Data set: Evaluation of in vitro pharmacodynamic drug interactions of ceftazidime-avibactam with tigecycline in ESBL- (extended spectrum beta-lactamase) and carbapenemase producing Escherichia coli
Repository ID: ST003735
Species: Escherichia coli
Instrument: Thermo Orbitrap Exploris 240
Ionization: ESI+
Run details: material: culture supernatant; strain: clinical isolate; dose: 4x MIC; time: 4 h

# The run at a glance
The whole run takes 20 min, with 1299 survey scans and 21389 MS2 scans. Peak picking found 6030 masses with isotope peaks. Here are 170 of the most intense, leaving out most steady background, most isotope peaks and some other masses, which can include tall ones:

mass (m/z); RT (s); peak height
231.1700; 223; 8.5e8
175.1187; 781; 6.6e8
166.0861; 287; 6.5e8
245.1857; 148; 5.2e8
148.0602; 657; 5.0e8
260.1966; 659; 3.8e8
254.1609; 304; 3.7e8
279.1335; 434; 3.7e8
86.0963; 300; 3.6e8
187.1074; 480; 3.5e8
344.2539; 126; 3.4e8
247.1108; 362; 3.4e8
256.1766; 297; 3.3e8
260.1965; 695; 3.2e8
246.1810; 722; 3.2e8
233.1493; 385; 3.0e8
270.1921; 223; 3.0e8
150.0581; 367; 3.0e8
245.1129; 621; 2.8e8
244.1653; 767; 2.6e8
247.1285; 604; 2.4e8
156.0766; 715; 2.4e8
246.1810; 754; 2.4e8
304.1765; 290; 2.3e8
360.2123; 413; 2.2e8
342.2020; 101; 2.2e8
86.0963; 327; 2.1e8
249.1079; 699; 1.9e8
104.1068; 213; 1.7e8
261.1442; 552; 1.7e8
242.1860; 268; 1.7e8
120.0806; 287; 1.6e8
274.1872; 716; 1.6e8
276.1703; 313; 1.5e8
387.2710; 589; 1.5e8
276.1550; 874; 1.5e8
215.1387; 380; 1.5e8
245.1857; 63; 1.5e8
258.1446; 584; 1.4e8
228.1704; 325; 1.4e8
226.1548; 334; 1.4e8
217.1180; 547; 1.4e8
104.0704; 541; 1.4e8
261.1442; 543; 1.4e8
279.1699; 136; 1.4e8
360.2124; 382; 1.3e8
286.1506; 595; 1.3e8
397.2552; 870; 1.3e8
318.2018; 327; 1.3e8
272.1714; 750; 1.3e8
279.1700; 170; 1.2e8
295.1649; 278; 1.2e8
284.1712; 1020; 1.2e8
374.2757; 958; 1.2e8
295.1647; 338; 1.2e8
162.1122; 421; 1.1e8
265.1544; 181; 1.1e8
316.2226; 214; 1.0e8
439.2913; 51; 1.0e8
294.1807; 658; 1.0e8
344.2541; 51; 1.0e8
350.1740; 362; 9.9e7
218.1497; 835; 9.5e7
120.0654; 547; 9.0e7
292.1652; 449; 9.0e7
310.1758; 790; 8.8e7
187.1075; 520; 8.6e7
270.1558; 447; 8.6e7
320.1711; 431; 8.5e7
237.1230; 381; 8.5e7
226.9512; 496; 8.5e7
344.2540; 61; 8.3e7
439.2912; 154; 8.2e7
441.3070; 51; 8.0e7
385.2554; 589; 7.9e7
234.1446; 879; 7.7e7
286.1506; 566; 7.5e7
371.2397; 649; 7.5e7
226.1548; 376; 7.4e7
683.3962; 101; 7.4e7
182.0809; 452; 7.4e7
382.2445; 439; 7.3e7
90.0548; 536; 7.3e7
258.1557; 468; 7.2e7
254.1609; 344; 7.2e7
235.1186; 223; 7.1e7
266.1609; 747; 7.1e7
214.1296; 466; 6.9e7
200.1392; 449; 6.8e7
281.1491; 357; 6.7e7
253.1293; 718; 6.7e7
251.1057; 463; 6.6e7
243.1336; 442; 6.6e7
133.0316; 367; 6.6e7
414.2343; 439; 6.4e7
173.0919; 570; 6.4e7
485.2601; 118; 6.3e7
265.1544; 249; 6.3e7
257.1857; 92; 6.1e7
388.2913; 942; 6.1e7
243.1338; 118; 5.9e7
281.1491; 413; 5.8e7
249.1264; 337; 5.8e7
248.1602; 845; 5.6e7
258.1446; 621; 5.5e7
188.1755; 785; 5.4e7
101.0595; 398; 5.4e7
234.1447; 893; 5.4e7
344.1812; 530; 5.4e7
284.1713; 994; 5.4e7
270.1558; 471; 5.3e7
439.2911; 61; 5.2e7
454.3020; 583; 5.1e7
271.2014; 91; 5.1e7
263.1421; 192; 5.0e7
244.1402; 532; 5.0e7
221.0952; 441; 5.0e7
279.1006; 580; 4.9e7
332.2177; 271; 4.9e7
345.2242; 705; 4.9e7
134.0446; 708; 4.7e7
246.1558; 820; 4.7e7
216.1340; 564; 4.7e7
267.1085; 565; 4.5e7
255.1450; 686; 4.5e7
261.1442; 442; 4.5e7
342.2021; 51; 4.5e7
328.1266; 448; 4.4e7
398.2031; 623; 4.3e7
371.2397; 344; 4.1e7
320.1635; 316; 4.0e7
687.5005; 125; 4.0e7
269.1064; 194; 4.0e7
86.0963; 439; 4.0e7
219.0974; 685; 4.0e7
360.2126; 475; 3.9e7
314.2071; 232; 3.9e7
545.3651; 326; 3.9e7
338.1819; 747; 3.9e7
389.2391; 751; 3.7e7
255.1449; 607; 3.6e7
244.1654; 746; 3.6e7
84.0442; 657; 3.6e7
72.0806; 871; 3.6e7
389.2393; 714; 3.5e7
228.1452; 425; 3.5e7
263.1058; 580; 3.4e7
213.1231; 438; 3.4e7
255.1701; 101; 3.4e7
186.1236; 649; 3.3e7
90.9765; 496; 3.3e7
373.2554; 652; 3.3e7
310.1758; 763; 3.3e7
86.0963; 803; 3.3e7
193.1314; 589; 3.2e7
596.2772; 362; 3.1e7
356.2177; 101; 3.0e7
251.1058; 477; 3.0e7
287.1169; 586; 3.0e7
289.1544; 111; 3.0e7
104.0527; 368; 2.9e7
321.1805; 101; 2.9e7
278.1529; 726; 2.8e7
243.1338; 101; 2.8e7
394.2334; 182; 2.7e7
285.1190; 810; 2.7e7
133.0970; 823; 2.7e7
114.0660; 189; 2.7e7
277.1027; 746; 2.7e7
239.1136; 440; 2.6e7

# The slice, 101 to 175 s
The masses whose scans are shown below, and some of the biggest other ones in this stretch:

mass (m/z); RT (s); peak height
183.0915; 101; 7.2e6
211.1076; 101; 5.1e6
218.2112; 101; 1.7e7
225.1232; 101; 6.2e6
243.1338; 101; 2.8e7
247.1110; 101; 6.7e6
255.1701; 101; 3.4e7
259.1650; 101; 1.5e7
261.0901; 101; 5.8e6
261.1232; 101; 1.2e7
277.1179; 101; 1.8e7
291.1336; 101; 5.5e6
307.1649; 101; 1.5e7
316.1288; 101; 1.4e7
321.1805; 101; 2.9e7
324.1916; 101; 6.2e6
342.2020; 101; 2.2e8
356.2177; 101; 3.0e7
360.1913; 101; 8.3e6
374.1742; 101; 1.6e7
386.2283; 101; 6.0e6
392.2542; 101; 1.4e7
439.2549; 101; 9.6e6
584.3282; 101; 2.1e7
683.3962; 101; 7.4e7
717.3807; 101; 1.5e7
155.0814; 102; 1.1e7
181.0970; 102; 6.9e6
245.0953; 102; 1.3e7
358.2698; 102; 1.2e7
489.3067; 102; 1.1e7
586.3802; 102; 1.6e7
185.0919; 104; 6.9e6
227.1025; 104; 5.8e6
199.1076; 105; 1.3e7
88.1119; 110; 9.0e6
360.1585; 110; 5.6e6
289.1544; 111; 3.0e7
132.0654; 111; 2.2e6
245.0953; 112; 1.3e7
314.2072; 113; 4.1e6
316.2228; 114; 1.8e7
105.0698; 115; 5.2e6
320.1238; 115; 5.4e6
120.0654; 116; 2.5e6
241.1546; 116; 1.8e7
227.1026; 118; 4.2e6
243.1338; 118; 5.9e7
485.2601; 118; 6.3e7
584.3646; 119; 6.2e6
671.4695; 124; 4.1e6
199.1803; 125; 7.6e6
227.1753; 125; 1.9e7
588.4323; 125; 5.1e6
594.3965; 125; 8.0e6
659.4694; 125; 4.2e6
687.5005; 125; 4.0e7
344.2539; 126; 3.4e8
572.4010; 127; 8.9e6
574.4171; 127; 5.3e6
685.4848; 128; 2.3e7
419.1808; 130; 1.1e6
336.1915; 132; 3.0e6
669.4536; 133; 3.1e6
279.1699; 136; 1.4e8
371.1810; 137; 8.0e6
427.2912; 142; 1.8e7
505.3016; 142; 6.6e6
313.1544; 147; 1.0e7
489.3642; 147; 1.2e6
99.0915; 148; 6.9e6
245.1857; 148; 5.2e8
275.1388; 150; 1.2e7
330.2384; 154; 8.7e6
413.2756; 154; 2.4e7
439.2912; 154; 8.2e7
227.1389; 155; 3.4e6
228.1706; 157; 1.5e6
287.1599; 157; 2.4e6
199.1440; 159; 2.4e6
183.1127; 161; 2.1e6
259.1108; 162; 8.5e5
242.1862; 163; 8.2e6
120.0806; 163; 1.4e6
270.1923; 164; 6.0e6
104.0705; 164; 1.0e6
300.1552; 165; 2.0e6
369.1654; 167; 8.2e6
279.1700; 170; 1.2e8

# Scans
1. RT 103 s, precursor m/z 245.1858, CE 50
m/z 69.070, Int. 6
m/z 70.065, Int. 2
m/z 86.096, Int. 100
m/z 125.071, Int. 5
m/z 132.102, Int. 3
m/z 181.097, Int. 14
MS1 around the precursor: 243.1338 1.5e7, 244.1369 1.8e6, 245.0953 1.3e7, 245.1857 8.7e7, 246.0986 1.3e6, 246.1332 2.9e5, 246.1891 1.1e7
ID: Tentatively H-Leu-Ile-OH, CCC(C)C(NC(=O)C(N)CC(C)C)C(=O)O or a related isomer (C12H24N2O3, [M+H]+). Estimated probability 0.57. Likely class: Carboxylic acids and derivatives.
Fragment ions: m/z 69.070 C5H9+; m/z 86.096 C5H12N+; m/z 125.071 C6H9N2O+

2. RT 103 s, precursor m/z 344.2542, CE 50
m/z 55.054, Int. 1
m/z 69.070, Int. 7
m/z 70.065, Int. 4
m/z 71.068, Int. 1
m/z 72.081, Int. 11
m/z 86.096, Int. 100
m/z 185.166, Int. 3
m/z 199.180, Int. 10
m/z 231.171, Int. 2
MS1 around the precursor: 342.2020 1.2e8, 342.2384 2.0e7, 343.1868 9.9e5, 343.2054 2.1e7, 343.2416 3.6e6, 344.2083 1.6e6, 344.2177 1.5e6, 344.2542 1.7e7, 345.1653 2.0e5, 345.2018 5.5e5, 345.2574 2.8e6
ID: Likely formula C17H33N3O4 ([M+H]+, ion C17H34N3O4+). Estimated probability 0.98.
Fragment ions: m/z 69.070 C5H9+; m/z 72.081 C4H10N+; m/z 86.096 C5H12N+; m/z 199.180 C11H23N2O+
Candidates for C17H33N3O4 [M+H]+, with the chance of each: Ile-Ile-Val, CCC(C)C(N)C(=O)NC(C(=O)NC(C(=O)O)C(C)C)C(C)CC (0.18); Leu-Ile-Val, CCC(C)C(NC(=O)C(N)CC(C)C)C(=O)NC(C(=O)O)C(C)C (0.07); Ile-Leu-Val, CCC(C)C(N)C(=O)NC(CC(C)C)C(=O)NC(C(=O)O)C(C)C (0.07); Leu-Leu-Val, CC(C)CC(N)C(=O)NC(CC(C)C)C(=O)NC(C(=O)O)C(C)C (0.05); other (0.63)

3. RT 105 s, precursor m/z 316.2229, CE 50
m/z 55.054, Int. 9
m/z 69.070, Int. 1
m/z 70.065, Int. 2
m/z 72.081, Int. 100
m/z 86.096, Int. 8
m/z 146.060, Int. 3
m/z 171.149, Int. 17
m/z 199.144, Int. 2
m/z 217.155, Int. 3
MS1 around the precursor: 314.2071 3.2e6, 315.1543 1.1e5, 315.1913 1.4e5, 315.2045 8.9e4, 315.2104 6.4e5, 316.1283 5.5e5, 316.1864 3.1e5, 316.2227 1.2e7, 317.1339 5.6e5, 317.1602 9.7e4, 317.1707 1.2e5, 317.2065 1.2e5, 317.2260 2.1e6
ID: Likely CC(C)C(N)C(=O)NC(C(=O)NC(C(=O)O)C(C)C)C(C)C or a close isomer (C15H29N3O4, [M+H]+). Estimated probability 0.77. Likely class: Polypeptides.
Fragment ions: m/z 55.054 C4H7+; m/z 72.081 C4H10N+; m/z 86.096 C5H12N+; m/z 171.149 C9H19N2O+

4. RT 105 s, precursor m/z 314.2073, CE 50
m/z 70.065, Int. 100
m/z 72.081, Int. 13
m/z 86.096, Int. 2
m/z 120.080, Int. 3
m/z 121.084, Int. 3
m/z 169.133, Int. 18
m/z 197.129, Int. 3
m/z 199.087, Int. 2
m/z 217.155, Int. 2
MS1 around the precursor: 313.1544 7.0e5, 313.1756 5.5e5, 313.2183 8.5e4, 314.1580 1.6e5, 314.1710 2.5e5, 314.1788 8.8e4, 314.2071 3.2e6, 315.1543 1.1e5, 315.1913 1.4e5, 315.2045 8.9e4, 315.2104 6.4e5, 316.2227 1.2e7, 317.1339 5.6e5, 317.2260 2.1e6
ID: Tentatively Pro-Val-Val, CC(C)C(NC(=O)C(NC(=O)C1CCCN1)C(C)C)C(=O)O or a related isomer (C15H27N3O4, [M+H]+). Estimated probability 0.67.
Fragment ions: m/z 70.065 C4H8N+; m/z 72.081 C4H10N+; m/z 169.133 C9H17N2O+

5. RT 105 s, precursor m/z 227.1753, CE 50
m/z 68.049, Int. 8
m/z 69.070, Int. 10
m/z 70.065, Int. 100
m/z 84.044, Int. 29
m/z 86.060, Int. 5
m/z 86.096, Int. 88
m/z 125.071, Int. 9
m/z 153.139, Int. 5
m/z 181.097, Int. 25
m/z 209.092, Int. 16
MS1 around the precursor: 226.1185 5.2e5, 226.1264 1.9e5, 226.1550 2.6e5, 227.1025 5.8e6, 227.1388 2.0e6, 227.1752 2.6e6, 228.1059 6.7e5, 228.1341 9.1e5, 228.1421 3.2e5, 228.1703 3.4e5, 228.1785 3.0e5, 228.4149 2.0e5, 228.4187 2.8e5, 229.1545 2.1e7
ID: The ion is C12H23N2O2+. Estimated probability 0.97. Likely class: Carboxylic acids and derivatives. This scan alone may not settle the call. The spectrum may be mixed.
Fragment ions: m/z 68.049 C4H6N+; m/z 69.070 C5H9+; m/z 70.065 C4H8N+; m/z 84.044 C4H6NO+; m/z 86.060 C4H8NO+; m/z 86.096 C5H12N+; m/z 125.071 C6H9N2O+; m/z 153.139 C9H17N2+

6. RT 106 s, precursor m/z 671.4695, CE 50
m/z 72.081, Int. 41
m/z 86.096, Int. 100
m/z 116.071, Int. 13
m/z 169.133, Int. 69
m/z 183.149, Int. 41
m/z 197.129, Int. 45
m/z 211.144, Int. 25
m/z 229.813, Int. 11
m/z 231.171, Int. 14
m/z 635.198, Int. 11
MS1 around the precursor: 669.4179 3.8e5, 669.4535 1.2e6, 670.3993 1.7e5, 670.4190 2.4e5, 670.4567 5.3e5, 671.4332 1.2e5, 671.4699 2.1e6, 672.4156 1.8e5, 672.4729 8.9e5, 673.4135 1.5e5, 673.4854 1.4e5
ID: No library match. Ranked ion formulas (unconfirmed): C33H63N6O8+, score 0.29. Small ions: 169.133 C9H17N2O+, 86.096 C5H12N+, 72.081 C4H10N+. Possible markers: 86.096 (leucine or isoleucine immonium).

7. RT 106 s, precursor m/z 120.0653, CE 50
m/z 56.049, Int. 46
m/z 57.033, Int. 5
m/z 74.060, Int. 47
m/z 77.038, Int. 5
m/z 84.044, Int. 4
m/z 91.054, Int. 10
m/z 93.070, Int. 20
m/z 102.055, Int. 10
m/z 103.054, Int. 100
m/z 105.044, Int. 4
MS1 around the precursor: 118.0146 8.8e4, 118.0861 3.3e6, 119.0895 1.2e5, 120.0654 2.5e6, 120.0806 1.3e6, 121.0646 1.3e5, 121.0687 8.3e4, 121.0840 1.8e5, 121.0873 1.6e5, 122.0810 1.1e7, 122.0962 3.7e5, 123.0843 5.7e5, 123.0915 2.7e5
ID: The ion is C4H10NO3+.

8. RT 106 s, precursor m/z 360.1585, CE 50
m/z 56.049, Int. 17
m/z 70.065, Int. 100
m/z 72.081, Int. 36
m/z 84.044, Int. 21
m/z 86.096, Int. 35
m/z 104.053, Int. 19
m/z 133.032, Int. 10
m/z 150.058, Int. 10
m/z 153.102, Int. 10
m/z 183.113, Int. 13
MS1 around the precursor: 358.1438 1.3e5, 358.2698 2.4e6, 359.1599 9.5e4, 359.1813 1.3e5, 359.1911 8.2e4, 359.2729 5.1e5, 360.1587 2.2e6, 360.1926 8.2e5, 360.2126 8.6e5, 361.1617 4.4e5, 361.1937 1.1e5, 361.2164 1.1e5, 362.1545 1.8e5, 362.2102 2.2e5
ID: Likely formula C15H25N3O5S ([M+H]+, ion C15H26N3O5S+). Estimated probability 0.71.
Fragment ions: m/z 56.049 C3H6N+; m/z 70.065 C4H8N+; m/z 72.081 C4H10N+; m/z 84.044 C4H6NO+; m/z 86.096 C5H12N+; m/z 104.053 C4H10NS+; m/z 133.032 C5H9O2S+; m/z 150.058 C5H12NO2S+; m/z 153.102 C8H13N2O+; m/z 183.113 C9H15N2O2+

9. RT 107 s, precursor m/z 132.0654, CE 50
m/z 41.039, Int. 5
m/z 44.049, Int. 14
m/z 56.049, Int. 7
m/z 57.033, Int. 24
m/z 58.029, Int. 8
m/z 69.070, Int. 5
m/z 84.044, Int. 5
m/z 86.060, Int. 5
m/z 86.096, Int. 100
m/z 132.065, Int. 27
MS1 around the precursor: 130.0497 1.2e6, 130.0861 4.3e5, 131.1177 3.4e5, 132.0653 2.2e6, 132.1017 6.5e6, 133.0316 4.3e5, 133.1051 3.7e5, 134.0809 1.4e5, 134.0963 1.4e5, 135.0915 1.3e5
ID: The ion is C5H10NO3+. Some main peaks are unassigned, so the spectrum may be mixed. The spectrum may be mixed.

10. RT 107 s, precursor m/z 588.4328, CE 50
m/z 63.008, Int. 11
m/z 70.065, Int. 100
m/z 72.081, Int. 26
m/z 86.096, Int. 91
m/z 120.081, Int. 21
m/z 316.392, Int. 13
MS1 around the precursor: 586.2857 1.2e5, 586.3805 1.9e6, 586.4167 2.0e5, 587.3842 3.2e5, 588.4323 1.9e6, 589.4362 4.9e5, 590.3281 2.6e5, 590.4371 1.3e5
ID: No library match. No formula scored well. Small ions: 86.096 C5H12N+, 72.081 C4H10N+, 70.065 C4H8N+. Possible markers: 86.096 (leucine or isoleucine immonium), 70.065 (proline immonium).

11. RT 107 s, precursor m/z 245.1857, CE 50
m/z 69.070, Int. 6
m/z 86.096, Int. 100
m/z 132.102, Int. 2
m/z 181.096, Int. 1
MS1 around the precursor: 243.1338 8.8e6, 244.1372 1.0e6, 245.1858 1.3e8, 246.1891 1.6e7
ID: Likely formula C12H24N2O3 ([M+H]+, ion C12H25N2O3+). Estimated probability 1.00. Likely class: Carboxylic acids and derivatives.
Fragment ions: m/z 69.070 C5H9+; m/z 86.096 C5H12N+
Candidates for C12H24N2O3 [M+H]+, with the chance of each: Isoleucylisoleucine, CCC(C)C(N)C(=O)NC(C(=O)O)C(C)CC (0.06); Leucylleucine, CC(C)CC(N)C(=O)NC(CC(C)C)C(=O)O (0.05); H-Leu-Ile-OH, CCC(C)C(NC(=O)C(N)CC(C)C)C(=O)O (0.05); H-Ile-Leu-OH, CCC(C)C(N)C(=O)NC(CC(C)C)C(=O)O (0.04); other (0.80)

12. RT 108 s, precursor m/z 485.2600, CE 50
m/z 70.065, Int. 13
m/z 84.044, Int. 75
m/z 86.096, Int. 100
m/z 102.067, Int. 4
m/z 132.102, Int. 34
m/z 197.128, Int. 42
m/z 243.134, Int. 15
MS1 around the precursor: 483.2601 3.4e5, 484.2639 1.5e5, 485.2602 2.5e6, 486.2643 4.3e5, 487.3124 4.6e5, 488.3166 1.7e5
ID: Ion formula probably C22H37N4O8+. Estimated probability 0.68.
Fragment ions: m/z 70.065 C4H8N+; m/z 84.044 C4H6NO+; m/z 86.096 C5H12N+; m/z 132.102 C6H14NO2+; m/z 197.128 C10H17N2O2+; m/z 243.134 C11H19N2O4+

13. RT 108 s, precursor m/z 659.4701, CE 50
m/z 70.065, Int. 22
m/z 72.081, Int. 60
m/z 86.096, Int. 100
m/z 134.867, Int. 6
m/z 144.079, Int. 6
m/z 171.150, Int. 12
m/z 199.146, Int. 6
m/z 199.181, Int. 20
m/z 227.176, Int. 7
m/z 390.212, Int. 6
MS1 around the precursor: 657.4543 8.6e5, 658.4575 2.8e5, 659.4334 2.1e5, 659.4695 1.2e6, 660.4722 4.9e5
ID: Ion formula probably C32H63N6O8+. Estimated probability 0.84.
Fragment ions: m/z 70.065 C4H8N+; m/z 72.081 C4H10N+; m/z 86.096 C5H12N+; m/z 171.150 C9H19N2O+; m/z 199.181 C11H23N2O+; m/z 227.176 C12H23N2O2+; m/z 390.212 C18H32NO8+
Candidates for C16H31N3O4 [2M+H]+, with the chance of each: Val-Leu-Val, CC(C)CC(NC(=O)C(N)C(C)C)C(=O)NC(C(=O)O)C(C)C (0.18); Val-Val-Ile, CCC(C)C(NC(=O)C(NC(=O)C(N)C(C)C)C(C)C)C(=O)O (0.08); Val-Ile-Val, CCC(C)C(NC(=O)C(N)C(C)C)C(=O)NC(C(=O)O)C(C)C (0.05); Val-Val-Leu, CC(C)CC(NC(=O)C(NC(=O)C(N)C(C)C)C(C)C)C(=O)O (0.04); other (0.65)

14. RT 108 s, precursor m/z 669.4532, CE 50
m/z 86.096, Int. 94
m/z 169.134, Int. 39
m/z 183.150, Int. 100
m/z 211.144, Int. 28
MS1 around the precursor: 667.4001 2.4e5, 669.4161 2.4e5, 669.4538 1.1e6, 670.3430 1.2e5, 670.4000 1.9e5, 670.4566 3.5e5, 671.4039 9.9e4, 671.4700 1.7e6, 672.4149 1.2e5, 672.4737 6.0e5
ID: Ion formula probably C33H61N6O8+. Estimated probability 0.72.
Fragment ions: m/z 86.096 C5H12N+; m/z 169.134 C9H17N2O+; m/z 183.150 C10H19N2O+; m/z 211.144 C11H19N2O2+

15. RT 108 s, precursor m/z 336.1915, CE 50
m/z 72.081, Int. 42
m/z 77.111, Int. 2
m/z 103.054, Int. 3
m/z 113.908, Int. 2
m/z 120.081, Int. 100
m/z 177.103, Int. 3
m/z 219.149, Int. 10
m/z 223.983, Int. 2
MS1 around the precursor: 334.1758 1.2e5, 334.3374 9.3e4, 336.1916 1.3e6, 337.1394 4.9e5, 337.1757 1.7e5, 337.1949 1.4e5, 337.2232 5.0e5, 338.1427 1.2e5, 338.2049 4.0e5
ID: Likely formula C17H25N3O4 ([M+H]+, ion C17H26N3O4+). Estimated probability 1.00.
Fragment ions: m/z 72.081 C4H10N+; m/z 120.081 C8H10N+; m/z 219.149 C13H19N2O+

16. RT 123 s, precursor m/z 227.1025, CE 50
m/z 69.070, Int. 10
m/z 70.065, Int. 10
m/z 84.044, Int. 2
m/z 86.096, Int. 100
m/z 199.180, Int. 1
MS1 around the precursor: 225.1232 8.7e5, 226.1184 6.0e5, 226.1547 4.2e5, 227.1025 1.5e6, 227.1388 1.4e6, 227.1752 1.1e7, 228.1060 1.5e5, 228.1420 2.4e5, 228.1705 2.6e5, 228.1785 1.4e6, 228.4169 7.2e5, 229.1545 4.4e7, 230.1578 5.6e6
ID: Likely formula C10H14N2O4 ([M+H]+, ion C10H15N2O4+). Estimated probability 0.78. Likely class: Carboxylic acids and derivatives. The spectrum may be mixed.
Fragment ions: m/z 69.070 C5H9+; m/z 70.065 C4H8N+; m/z 86.096 C5H12N+
Candidates for C10H14N2O4 [M+H]+, with the chance of each: Cyclo(Pro-Glu), O=C(O)CCC1NC(=O)C2CCCN2C1=O (0.24); Pelopurin B, O=C1N2CCCC2(O)C(=O)N2CCCC12O (0.03); other (0.73)

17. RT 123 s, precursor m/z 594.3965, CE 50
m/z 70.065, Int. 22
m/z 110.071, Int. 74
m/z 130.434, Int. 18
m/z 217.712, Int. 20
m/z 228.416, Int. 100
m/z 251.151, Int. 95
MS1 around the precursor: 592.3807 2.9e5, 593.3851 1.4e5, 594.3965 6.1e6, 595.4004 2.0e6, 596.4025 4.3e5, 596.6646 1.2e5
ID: Ion formula probably C29H52N7O6+. This scan alone may not settle the call. Estimated probability 0.71.
Fragment ions: m/z 70.065 C4H8N+; m/z 110.071 C5H8N3+; m/z 251.151 C12H19N4O2+

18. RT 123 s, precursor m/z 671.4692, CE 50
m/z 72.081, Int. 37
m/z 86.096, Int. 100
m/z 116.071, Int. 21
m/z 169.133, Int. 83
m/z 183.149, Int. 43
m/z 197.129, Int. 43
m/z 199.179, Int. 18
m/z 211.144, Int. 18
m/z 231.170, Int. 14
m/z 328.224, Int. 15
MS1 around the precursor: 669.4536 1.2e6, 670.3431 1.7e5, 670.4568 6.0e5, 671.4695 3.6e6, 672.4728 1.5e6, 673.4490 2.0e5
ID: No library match. Ranked ion formulas (unconfirmed): C33H63N6O8+, score 0.28. Small ions: 169.133 C9H17N2O+, 116.071 C5H10NO2+, 86.096 C5H12N+, 72.081 C4H10N+. Possible markers: 86.096 (leucine or isoleucine immonium).

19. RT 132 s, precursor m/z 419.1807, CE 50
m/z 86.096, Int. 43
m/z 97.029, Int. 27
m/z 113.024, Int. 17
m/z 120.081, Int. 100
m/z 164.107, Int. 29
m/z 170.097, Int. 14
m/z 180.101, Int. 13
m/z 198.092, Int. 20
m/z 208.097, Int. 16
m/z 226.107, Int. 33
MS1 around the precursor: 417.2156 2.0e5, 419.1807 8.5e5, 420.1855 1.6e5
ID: Ion formula probably C21H27N2O7+. Estimated probability 0.70.
Fragment ions: m/z 86.096 C5H12N+; m/z 97.029 C5H5O2+; m/z 113.024 C5H5O3+; m/z 120.081 C8H10N+; m/z 164.107 C10H14NO+; m/z 170.097 C12H12N+; m/z 180.101 C10H14NO2+; m/z 198.092 C13H12NO+; m/z 208.097 C11H14NO3+; m/z 226.107 C11H16NO4+

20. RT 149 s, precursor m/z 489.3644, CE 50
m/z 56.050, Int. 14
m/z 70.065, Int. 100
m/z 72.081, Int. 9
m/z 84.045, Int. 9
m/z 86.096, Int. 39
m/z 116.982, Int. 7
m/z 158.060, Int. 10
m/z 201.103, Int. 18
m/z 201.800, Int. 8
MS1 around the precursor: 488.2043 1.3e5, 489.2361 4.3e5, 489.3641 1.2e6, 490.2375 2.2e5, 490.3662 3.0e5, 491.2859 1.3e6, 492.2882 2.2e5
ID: This mass peaks at the same time as that of scan 1, and together they fit one molecule, C12H24N2O3, as [M+H]+ there and [2M+H]+ here. So this ion is probably C24H49N4O6+.
Fragment ions: m/z 56.050 C3H6N+; m/z 70.065 C4H8N+; m/z 72.081 C4H10N+; m/z 84.045 C4H6NO+; m/z 86.096 C5H12N+; m/z 116.982 C3HO5+; m/z 158.060 C10H8NO+; m/z 201.103 C12H13N2O+

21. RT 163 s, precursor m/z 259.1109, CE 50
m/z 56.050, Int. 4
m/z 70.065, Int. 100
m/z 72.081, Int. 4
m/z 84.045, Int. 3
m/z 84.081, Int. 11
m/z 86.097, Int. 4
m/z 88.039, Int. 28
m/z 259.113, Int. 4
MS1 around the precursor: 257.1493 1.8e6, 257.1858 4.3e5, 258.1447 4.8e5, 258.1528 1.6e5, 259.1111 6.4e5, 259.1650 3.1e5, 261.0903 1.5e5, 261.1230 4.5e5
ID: Formula only (level 4): C11H18N2O3S, [M+H]+.
Fragment ions: m/z 56.050 C3H6N+; m/z 70.065 C4H8N+; m/z 84.081 C5H10N+; m/z 88.039 C3H6NO2+; m/z 259.113 precursor

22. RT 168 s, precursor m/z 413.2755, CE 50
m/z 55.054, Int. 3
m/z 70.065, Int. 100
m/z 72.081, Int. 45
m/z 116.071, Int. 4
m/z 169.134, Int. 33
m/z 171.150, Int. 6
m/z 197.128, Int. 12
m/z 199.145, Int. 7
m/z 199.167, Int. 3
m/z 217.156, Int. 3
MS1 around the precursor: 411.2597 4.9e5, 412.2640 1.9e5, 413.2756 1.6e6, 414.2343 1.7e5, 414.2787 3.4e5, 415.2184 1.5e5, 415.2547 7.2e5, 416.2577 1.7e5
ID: Likely formula C20H36N4O5 ([M+H]+, ion C20H37N4O5+). Estimated probability 1.00. Likely class: Polypeptides.
Fragment ions: m/z 70.065 C4H8N+; m/z 72.081 C4H10N+; m/z 169.134 C9H17N2O+; m/z 171.150 C9H19N2O+; m/z 197.128 C10H17N2O2+; m/z 199.145 C10H19N2O2+
Candidates for C20H36N4O5 [M+H]+, with the chance of each: CC(C)C(NC(=O)C(NC(=O)C(NC(=O)C1CCCN1)C(C)C)C(C)C)C(=O)O (in silico) (0.20); other (0.80)

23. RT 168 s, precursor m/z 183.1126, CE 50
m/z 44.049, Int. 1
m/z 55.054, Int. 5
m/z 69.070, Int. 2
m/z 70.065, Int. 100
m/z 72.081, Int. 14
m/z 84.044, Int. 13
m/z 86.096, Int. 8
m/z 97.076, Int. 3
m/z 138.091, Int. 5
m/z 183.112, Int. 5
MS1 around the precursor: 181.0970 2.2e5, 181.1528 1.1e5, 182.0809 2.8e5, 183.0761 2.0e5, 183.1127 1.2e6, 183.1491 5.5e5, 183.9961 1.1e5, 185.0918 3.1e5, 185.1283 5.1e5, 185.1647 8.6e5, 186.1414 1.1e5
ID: The ion is C9H15N2O2+. Estimated probability 0.97.
Fragment ions: m/z 55.054 C4H7+; m/z 70.065 C4H8N+; m/z 72.081 C4H10N+; m/z 84.044 C4H6NO+; m/z 86.096 C5H12N+; m/z 138.091 C8H12NO+; m/z 183.112 precursor

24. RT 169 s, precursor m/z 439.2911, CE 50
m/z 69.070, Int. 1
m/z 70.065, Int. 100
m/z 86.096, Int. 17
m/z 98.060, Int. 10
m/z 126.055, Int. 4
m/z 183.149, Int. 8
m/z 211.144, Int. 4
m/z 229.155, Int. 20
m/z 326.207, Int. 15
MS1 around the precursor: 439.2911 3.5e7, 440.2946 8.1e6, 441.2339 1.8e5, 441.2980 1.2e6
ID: Likely formula C22H38N4O5 ([M+H]+, ion C22H39N4O5+). Estimated probability 1.00. Likely class: Polypeptides.
Fragment ions: m/z 70.065 C4H8N+; m/z 86.096 C5H12N+; m/z 98.060 C5H8NO+; m/z 183.149 C10H19N2O+; m/z 229.155 C11H21N2O3+; m/z 326.207 C16H28N3O4+
Candidates for C22H38N4O5 [M+H]+, with the chance of each: CC(C)CC(N)C(=O)N1CCCC1C(=O)N1CCCC1C(=O)NC(CC(C)C)C(=O)O (0.04); CCC(C)C(NC(=O)C1CCCN1C(=O)C1CCCN1C(=O)C(N)CC(C)C)C(=O)O (in silico) (0.04); CCC(C)C(N)C(=O)N1CCCC1C(=O)N1CCCC1C(=O)NC(C(=O)O)C(C)CC (in silico) (0.03); CCC(C)C(N)C(=O)N1CCCC1C(=O)N1CCCC1C(=O)NC(CC(C)C)C(=O)O (in silico) (0.03); other (0.86)

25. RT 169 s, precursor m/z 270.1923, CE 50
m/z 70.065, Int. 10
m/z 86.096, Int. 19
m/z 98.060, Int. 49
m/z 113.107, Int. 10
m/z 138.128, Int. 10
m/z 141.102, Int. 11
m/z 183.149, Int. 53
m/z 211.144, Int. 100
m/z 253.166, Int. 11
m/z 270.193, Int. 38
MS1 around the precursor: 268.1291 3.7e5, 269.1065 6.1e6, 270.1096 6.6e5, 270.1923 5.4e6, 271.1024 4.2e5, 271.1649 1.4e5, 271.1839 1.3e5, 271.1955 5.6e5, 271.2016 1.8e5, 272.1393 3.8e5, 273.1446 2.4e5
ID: Likely formula C12H23N5O2 ([M+H]+, ion C12H24N5O2+). Estimated probability 0.98. Likely class: Carboxylic acids and derivatives.
Fragment ions: m/z 70.065 C4H8N+; m/z 86.096 C5H12N+; m/z 98.060 C5H8NO+; m/z 113.107 C6H13N2+; m/z 138.128 C9H16N+; m/z 141.102 C7H13N2O+; m/z 183.149 C10H19N2O+; m/z 211.144 C11H19N2O2+; m/z 253.166 C12H21N4O2+; m/z 270.193 precursor
Candidates for C12H23N5O2 [M+H]+, with the chance of each: cyclo(L-Leu-Arg), CC(C)CC1NC(=O)C(CCCNC(=N)N)NC1=O (0.44); CCC(C)C1NC(=O)C(CCCNC(=N)N)NC1=O (in silico) (0.07); other (0.49)

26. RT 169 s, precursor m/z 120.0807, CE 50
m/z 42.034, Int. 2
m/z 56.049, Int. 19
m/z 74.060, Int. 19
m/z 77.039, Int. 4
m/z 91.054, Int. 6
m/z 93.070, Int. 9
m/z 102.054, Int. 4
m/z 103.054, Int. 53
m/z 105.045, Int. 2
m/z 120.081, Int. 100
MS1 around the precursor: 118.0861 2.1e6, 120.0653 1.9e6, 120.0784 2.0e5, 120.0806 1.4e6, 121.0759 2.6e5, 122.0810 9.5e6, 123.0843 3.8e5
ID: The ion is C8H10N+. Estimated probability 1.00.
Fragment ions: m/z 56.049 C3H6N+; m/z 77.039 C6H5+; m/z 91.054 C7H7+; m/z 93.070 C7H9+; m/z 103.054 C8H7+; m/z 120.081 precursor

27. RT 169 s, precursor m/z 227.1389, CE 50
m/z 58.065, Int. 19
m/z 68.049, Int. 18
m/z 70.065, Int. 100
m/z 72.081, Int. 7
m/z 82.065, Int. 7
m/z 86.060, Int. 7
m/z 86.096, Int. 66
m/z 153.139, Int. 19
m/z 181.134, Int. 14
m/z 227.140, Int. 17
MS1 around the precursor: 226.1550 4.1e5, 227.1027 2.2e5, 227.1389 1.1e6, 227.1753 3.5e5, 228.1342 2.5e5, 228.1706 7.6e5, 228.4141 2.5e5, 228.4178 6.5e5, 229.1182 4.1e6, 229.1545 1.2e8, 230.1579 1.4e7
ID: Likely formula C11H18N2O3 ([M+H]+, ion C11H19N2O3+). Estimated probability 0.90. Likely class: Carboxylic acids and derivatives.
Fragment ions: m/z 58.065 C3H8N+; m/z 68.049 C4H6N+; m/z 70.065 C4H8N+; m/z 72.081 C4H10N+; m/z 82.065 C5H8N+; m/z 86.060 C4H8NO+; m/z 86.096 C5H12N+; m/z 153.139 C9H17N2+; m/z 181.134 C10H17N2O+; m/z 227.140 precursor
Candidates for C11H18N2O3 [M+H]+, with the chance of each: CCC(C)C1NC(=O)C2C(O)CCN2C1=O (0.08); CCC(C)C1NC(=O)C2CCC(O)N2C1=O (0.05); cyclo(2-Hydroxy-Pro-Leu), CC(C)CC1NC(=O)C2(O)CCCN2C1=O (0.04); Staphyloamide A, CCC(C)C1NC(=O)C2(O)CCCN2C1=O (0.04); CC(C)CC1NC(=O)C2C(O)CCN2C1=O (0.03); other (0.76)

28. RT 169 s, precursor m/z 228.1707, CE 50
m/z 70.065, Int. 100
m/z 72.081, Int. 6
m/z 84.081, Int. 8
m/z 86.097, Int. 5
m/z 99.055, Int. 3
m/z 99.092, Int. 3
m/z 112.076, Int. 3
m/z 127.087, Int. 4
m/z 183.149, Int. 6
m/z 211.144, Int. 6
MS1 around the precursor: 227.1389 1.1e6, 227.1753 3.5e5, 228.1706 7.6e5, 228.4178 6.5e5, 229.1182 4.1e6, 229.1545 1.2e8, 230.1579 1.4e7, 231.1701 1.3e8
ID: The ion is C11H22N3O2+. Estimated probability 0.99.
Fragment ions: m/z 70.065 C4H8N+; m/z 72.081 C4H10N+; m/z 84.081 C5H10N+; m/z 86.097 C5H12N+; m/z 183.149 C10H19N2O+; m/z 211.144 C11H19N2O2+
Candidates for C11H21N3O2 [M+H]+, with the chance of each: CC(C)CC1NC(=O)C(CCCN)NC1=O (in silico) (0.07); 3-(4-aminobutyl)-6-propan-2-ylpiperazine-2,5-dione, CC(C)C1NC(=O)C(CCCCN)NC1=O (in silico) (0.04); other (0.89)

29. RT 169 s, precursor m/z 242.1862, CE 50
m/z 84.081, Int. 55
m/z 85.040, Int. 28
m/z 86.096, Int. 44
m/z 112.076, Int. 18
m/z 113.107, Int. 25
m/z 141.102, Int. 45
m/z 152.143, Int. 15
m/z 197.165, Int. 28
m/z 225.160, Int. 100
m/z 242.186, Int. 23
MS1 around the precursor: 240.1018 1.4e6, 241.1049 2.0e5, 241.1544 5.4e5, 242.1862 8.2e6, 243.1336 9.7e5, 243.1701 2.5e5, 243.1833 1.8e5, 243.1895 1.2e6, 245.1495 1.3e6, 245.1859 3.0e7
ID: Likely formula C12H23N3O2 ([M+H]+, ion C12H24N3O2+). Estimated probability 0.74.
Fragment ions: m/z 84.081 C5H10N+; m/z 85.040 C3H5N2O+; m/z 86.096 C5H12N+; m/z 112.076 C6H10NO+; m/z 113.107 C6H13N2+; m/z 141.102 C7H13N2O+; m/z 152.143 C10H18N+; m/z 197.165 C11H21N2O+; m/z 225.160 C12H21N2O2+; m/z 242.186 precursor
Candidates for C12H23N3O2 [M+H]+, with the chance of each: 3-(4-aminobutyl)-6-(2-methylpropyl)piperazine-2,5-dione, CC(C)CC1NC(=O)C(CCCCN)NC1=O (0.34); 3-(4-aminobutyl)-6-[(2S)-butan-2-yl]piperazine-2,5-dione, CCC(C)C1NC(=O)C(CCCCN)NC1=O (in silico) (0.12); other (0.54)

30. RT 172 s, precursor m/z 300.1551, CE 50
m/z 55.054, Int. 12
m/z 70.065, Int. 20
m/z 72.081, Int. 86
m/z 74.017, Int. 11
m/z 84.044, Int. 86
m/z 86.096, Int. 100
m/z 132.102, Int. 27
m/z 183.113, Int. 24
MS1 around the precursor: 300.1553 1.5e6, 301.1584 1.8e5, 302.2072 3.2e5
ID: Likely formula C13H21N3O5 ([M+H]+, ion C13H22N3O5+). Estimated probability 0.73.
Fragment ions: m/z 55.054 C4H7+; m/z 70.065 C4H8N+; m/z 72.081 C4H10N+; m/z 84.044 C4H6NO+; m/z 86.096 C5H12N+; m/z 132.102 C6H14NO2+; m/z 183.113 C9H15N2O2+

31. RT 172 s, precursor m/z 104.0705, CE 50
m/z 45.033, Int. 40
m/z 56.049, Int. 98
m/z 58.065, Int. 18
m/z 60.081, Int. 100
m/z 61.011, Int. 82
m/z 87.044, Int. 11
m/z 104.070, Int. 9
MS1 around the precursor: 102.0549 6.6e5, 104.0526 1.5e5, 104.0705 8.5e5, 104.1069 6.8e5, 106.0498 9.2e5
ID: Likely formula C4H9NO2 ([M+H]+, ion C4H10NO2+). Estimated probability 0.99.
Fragment ions: m/z 45.033 C2H5O+; m/z 56.049 C3H6N+; m/z 58.065 C3H8N+; m/z 60.081 C3H10N+; m/z 87.044 C4H7O2+; m/z 104.070 precursor

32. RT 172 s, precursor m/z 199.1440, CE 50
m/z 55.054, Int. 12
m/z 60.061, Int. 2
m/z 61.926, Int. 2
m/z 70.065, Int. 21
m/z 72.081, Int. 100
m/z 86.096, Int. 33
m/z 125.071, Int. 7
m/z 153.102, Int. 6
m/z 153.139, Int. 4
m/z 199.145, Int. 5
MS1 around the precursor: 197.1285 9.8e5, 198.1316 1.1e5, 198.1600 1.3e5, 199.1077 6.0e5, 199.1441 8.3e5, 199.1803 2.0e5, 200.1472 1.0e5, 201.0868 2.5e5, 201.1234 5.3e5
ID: The ion is C10H19N2O2+. Estimated probability 1.00.
Fragment ions: m/z 55.054 C4H7+; m/z 70.065 C4H8N+; m/z 72.081 C4H10N+; m/z 86.096 C5H12N+; m/z 125.071 C6H9N2O+; m/z 153.102 C8H13N2O+; m/z 153.139 C9H17N2+; m/z 199.145 precursor

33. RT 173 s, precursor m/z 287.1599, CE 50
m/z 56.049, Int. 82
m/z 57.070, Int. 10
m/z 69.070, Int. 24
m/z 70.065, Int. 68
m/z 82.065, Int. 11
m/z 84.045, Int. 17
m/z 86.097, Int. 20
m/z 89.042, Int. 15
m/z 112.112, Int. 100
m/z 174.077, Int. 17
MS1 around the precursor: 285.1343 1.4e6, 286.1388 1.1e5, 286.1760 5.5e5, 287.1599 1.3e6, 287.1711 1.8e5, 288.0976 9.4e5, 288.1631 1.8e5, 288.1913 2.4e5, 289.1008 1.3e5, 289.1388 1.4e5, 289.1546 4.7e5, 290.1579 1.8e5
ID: The ion is C13H23N2O5+. Estimated probability 0.92. Likely class: Carboxylic acids and derivatives.
Fragment ions: m/z 56.049 C3H6N+; m/z 57.070 C4H9+; m/z 69.070 C5H9+; m/z 70.065 C4H8N+; m/z 82.065 C5H8N+; m/z 84.045 C4H6NO+; m/z 86.097 C5H12N+; m/z 112.112 C7H14N+; m/z 174.077 C7H12NO4+

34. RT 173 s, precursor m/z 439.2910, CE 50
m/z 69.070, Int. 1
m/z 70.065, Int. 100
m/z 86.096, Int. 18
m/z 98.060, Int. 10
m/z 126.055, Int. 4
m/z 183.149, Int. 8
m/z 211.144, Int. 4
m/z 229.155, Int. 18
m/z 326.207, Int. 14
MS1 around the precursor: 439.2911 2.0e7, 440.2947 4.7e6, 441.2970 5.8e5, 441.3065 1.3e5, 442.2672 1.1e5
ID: Likely formula C22H38N4O5 ([M+H]+, ion C22H39N4O5+). Estimated probability 1.00. Likely class: Polypeptides.
Fragment ions: m/z 70.065 C4H8N+; m/z 86.096 C5H12N+; m/z 98.060 C5H8NO+; m/z 126.055 C6H8NO2+; m/z 183.149 C10H19N2O+; m/z 229.155 C11H21N2O3+; m/z 326.207 C16H28N3O4+
Candidates for C22H38N4O5 [M+H]+, with the chance of each: CC(C)CC(N)C(=O)N1CCCC1C(=O)N1CCCC1C(=O)NC(CC(C)C)C(=O)O (0.04); CCC(C)C(NC(=O)C1CCCN1C(=O)C1CCCN1C(=O)C(N)CC(C)C)C(=O)O (in silico) (0.04); CCC(C)C(N)C(=O)N1CCCC1C(=O)N1CCCC1C(=O)NC(C(=O)O)C(C)CC (in silico) (0.03); CCC(C)C(N)C(=O)N1CCCC1C(=O)N1CCCC1C(=O)NC(CC(C)C)C(=O)O (in silico) (0.03); other (0.86)

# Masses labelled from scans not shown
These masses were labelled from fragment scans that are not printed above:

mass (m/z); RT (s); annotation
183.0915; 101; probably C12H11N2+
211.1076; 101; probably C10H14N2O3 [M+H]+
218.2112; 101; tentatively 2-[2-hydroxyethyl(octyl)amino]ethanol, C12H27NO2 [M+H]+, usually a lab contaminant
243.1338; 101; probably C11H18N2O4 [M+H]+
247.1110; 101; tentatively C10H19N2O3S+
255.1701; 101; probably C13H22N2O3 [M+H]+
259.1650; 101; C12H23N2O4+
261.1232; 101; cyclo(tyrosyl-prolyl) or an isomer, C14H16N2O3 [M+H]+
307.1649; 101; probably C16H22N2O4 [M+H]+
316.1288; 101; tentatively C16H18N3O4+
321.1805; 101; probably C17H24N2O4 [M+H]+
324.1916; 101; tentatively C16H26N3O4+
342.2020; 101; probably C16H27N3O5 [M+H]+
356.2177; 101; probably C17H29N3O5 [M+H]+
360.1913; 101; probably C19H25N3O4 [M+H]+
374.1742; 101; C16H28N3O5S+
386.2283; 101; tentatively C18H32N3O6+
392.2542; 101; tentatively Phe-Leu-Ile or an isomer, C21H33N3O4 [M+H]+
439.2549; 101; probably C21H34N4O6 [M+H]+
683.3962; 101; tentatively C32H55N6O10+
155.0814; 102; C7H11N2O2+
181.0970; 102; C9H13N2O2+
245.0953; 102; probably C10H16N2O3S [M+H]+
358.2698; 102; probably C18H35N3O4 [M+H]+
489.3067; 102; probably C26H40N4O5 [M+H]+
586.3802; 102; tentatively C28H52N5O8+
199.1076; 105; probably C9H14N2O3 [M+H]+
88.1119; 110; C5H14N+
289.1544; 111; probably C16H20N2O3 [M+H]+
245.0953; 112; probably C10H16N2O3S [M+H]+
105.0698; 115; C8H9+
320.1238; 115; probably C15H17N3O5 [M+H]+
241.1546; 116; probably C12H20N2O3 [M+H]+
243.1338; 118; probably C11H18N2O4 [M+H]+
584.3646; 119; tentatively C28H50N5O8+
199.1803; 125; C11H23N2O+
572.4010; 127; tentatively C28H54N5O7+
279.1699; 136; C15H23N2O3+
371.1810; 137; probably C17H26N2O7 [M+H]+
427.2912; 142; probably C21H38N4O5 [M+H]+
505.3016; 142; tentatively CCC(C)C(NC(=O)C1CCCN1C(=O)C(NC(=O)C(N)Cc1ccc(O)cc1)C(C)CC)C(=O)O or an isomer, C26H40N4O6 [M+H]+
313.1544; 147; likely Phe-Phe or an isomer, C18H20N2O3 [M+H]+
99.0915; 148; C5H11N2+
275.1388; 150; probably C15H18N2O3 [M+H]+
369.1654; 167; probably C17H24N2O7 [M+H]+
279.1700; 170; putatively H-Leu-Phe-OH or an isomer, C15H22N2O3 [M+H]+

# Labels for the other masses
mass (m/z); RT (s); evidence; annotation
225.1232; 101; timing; probably [M+H-H2O]+ of the molecule that gives 243.1338 (C11H18N2O4)
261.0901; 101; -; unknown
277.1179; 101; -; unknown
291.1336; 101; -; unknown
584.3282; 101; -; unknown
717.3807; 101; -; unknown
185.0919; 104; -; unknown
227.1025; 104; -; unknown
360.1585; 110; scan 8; probably C15H25N3O5S [M+H]+
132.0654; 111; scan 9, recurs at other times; probably C5H10NO3+ (the spectrum may be mixed) (perhaps background, or a peak's tail)
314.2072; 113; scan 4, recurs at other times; tentatively Pro-Val-Val or an isomer, C15H27N3O4 [M+H]+ (perhaps background, or a peak's tail)
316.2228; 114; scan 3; likely CC(C)C(N)C(=O)NC(C(=O)NC(C(=O)O)C(C)C)C(C)C or an isomer, C15H29N3O4 [M+H]+
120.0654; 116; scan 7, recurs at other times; probably C4H10NO3+ (perhaps background, or a peak's tail)
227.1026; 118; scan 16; probably C10H14N2O4 [M+H]+ (the spectrum may be mixed)
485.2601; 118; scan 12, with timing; probably [2M+H]+ of the molecule that gives 243.1338 (C11H18N2O4)
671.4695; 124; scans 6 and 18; unknown
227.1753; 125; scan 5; probably C12H23N2O2+ (the spectrum may be mixed)
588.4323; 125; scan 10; unknown
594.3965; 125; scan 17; tentatively C29H52N7O6+
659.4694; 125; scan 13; tentatively C32H63N6O8+
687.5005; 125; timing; probably [2M+H]+ of the molecule that gives 344.2539 (C17H33N3O4)
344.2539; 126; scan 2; probably C17H33N3O4 [M+H]+
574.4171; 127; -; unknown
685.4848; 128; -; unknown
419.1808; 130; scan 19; tentatively C21H27N2O7+
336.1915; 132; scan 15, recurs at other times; probably C17H25N3O4 [M+H]+ (perhaps background, or a peak's tail)
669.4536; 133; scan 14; tentatively C33H61N6O8+
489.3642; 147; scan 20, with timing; probably [2M+H]+ of the molecule that gives 245.1857 (tentatively H-Leu-Ile-OH or an isomer)
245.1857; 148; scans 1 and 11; tentatively H-Leu-Ile-OH or an isomer, C12H24N2O3 [M+H]+
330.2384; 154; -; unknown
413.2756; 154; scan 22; probably C20H36N4O5 [M+H]+
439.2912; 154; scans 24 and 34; probably C22H38N4O5 [M+H]+
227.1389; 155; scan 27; probably C11H18N2O3 [M+H]+
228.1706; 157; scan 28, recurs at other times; C11H22N3O2+ (perhaps background, or a peak's tail)
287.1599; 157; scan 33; C13H23N2O5+
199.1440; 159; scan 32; C10H19N2O2+
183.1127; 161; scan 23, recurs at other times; C9H15N2O2+ (perhaps background, or a peak's tail)
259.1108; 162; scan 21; probably C11H18N2O3S [M+H]+
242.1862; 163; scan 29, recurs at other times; probably C12H23N3O2 [M+H]+ (perhaps background, or a peak's tail)
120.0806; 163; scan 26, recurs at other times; C8H10N+ (perhaps background, or a peak's tail)
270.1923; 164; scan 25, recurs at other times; probably C12H23N5O2 [M+H]+ (perhaps background, or a peak's tail)
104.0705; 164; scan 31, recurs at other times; probably C4H9NO2 [M+H]+ (perhaps background, or a peak's tail)
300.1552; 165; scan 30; probably C13H21N3O5 [M+H]+

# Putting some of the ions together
- At 101 s, 2 masses probably come from one molecule, C11H18N2O4: 243.1338 [M+H]+ and 225.1232 [M+H-H2O]+.
- At 118 s, 2 masses probably come from one molecule, C11H18N2O4: 243.1338 [M+H]+ and 485.2601 [2M+H]+.
- At 126 s, 2 masses probably come from one molecule, C17H33N3O4: 344.2539 [M+H]+ and 687.5005 [2M+H]+.
- At 148 s, 2 masses probably come from one molecule, tentatively H-Leu-Ile-OH or an isomer (C12H24N2O3): 245.1857 [M+H]+ and 489.3642 [2M+H]+.